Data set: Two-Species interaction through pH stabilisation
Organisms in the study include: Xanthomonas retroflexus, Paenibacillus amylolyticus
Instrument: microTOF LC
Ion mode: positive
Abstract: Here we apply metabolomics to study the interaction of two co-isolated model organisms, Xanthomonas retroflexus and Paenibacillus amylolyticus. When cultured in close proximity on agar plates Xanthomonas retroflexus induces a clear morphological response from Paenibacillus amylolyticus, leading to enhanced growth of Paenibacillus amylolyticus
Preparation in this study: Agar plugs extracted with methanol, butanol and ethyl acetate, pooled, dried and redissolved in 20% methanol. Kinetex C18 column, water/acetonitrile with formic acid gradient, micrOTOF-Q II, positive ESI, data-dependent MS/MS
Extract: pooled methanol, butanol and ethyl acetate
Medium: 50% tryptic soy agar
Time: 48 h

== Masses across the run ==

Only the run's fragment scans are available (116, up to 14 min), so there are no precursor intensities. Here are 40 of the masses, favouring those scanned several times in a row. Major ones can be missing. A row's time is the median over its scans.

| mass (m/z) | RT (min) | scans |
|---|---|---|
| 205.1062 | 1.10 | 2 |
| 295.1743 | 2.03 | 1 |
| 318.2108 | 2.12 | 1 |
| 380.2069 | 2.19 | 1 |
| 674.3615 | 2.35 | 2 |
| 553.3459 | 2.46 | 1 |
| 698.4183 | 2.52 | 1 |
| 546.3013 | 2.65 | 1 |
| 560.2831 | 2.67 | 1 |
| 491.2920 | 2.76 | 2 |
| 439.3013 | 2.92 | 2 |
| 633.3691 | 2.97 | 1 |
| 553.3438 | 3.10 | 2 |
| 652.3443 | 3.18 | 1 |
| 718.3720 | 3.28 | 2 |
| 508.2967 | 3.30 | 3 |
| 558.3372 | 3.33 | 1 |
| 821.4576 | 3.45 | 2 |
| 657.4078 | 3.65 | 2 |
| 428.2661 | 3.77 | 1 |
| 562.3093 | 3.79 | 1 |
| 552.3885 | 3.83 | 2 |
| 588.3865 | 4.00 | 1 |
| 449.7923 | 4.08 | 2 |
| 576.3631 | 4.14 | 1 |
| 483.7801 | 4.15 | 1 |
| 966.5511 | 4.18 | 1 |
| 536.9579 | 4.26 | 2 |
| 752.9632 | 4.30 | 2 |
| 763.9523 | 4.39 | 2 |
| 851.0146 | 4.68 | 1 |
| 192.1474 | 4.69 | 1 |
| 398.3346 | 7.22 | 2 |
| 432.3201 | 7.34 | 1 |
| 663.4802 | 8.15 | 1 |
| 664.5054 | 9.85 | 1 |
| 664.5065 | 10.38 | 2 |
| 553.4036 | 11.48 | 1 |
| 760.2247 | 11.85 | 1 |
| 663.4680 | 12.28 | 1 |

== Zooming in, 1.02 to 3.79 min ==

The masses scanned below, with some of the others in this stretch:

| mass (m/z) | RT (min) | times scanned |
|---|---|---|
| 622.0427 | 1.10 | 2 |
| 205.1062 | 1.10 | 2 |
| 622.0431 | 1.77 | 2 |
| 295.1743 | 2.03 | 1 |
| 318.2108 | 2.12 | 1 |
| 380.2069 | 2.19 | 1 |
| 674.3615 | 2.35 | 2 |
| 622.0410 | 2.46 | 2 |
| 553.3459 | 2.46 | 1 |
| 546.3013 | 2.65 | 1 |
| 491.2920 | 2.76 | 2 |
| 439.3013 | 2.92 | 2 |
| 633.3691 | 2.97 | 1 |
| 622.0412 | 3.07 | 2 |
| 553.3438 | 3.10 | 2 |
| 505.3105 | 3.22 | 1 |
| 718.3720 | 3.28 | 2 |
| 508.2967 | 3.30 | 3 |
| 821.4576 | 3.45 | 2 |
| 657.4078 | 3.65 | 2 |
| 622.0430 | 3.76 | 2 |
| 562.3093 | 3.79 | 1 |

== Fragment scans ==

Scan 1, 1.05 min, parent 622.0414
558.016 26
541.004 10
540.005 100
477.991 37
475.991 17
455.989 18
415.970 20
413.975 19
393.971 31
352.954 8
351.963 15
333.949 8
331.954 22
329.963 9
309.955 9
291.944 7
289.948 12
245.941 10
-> Likely inorganic or metal-containing ion. A better scan would help confirm this. Estimated probability 0.75.

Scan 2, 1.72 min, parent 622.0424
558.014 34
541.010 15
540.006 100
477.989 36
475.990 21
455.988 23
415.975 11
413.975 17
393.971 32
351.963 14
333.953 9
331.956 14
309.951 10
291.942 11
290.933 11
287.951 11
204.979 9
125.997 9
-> Likely inorganic or metal-containing ion. A better scan would help confirm this. Estimated probability 0.76.

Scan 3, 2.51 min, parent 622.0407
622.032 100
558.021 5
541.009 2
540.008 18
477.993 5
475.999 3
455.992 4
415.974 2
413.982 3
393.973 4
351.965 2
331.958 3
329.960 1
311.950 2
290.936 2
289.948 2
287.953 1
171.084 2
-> Likely inorganic or metal-containing ion. A better scan would help confirm this. Estimated probability 0.78.

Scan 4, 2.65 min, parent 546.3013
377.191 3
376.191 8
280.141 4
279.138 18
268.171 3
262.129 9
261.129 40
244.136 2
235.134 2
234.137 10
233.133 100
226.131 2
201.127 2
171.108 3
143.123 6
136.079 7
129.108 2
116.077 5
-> Tentatively CC(N)C(=O)NC(C(=O)N1CCCC1C(=O)NC(Cc1ccc(O)cc1)C(=O)N1CCCC1C(=O)O)C(C)C or a related isomer (C27H39N5O7, [M+H]+). Estimated probability 0.52. Class: Polypeptides.
Structure candidates for C27H39N5O7 [M+H]+, most likely first:
CC(N)C(=O)NC(C(=O)N1CCCC1C(=O)NC(Cc1ccc(O)cc1)C(=O)N1CCCC1C(=O)O)C(C)C 33%
none of these 67%
Assigned peaks:
261.129 C19H17O+
233.133 C18H17+

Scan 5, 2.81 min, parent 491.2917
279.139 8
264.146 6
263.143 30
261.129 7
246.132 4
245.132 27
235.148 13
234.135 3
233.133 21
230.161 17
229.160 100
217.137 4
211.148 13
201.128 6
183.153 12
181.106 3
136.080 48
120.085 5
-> Likely formula C25H38N4O6 ([M+H]+, ion C25H39N4O6+). A better scan would help confirm this. Estimated probability 0.75.
Assigned peaks:
279.139 C14H19N2O4+
261.129 C19H17O+
246.132 C18H16N+
233.133 C18H17+
229.160 C16H21O+
217.137 C13H17N2O+
211.148 C16H19+
201.128 C14H17O+

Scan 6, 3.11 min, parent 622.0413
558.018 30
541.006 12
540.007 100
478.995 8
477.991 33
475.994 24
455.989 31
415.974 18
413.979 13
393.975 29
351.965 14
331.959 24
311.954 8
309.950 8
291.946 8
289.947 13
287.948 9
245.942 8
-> Likely inorganic or metal-containing ion. A better scan would help confirm this. Estimated probability 0.76.

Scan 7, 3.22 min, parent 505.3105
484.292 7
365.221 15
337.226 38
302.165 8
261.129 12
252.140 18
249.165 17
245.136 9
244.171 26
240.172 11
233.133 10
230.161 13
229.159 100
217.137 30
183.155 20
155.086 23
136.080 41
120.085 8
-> Likely formula C26H40N4O6 ([M+H]+, ion C26H41N4O6+). Estimated probability 0.83.
Assigned peaks:
261.129 C19H17O+
252.140 C17H18NO+
249.165 C19H21+
245.136 C19H17+
244.171 C16H22NO+
240.172 C12H22N3O2+
233.133 C18H17+
229.159 C16H21O+
217.137 C13H17N2O+
155.086 C12H11+

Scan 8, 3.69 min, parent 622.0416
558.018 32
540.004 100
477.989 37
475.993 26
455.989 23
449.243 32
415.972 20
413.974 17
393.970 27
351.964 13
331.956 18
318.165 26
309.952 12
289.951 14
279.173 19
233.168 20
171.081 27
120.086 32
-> Likely inorganic or metal-containing ion. A better scan would help confirm this. Estimated probability 0.78.

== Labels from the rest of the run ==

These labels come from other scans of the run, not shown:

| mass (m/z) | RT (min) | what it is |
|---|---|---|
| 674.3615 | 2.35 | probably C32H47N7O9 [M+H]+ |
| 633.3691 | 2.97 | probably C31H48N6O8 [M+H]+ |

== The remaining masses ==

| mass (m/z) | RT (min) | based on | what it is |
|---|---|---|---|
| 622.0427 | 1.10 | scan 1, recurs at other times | probably an inorganic or metal-containing ion (perhaps background, or a peak's tail) |
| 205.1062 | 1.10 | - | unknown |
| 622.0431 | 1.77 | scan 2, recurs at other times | probably an inorganic or metal-containing ion (perhaps background, or a peak's tail) |
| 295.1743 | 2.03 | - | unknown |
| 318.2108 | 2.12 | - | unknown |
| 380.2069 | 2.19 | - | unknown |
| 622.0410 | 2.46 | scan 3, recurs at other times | probably an inorganic or metal-containing ion (perhaps background, or a peak's tail) |
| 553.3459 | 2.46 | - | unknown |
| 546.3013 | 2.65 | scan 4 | tentatively CC(N)C(=O)NC(C(=O)N1CCCC1C(=O)NC(Cc1ccc(O)cc1)C(=O)N1CCCC1C(=O)O)C(C)C or an isomer, C27H39N5O7 [M+H]+ |
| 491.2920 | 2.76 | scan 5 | probably C25H38N4O6 [M+H]+ |
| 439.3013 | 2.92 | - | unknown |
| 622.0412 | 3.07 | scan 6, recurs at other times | probably an inorganic or metal-containing ion (perhaps background, or a peak's tail) |
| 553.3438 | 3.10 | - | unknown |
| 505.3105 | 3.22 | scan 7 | probably C26H40N4O6 [M+H]+ |
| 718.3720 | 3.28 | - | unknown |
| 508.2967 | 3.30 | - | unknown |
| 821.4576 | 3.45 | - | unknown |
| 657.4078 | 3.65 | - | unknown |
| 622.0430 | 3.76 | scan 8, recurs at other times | probably an inorganic or metal-containing ion (perhaps background, or a peak's tail) |
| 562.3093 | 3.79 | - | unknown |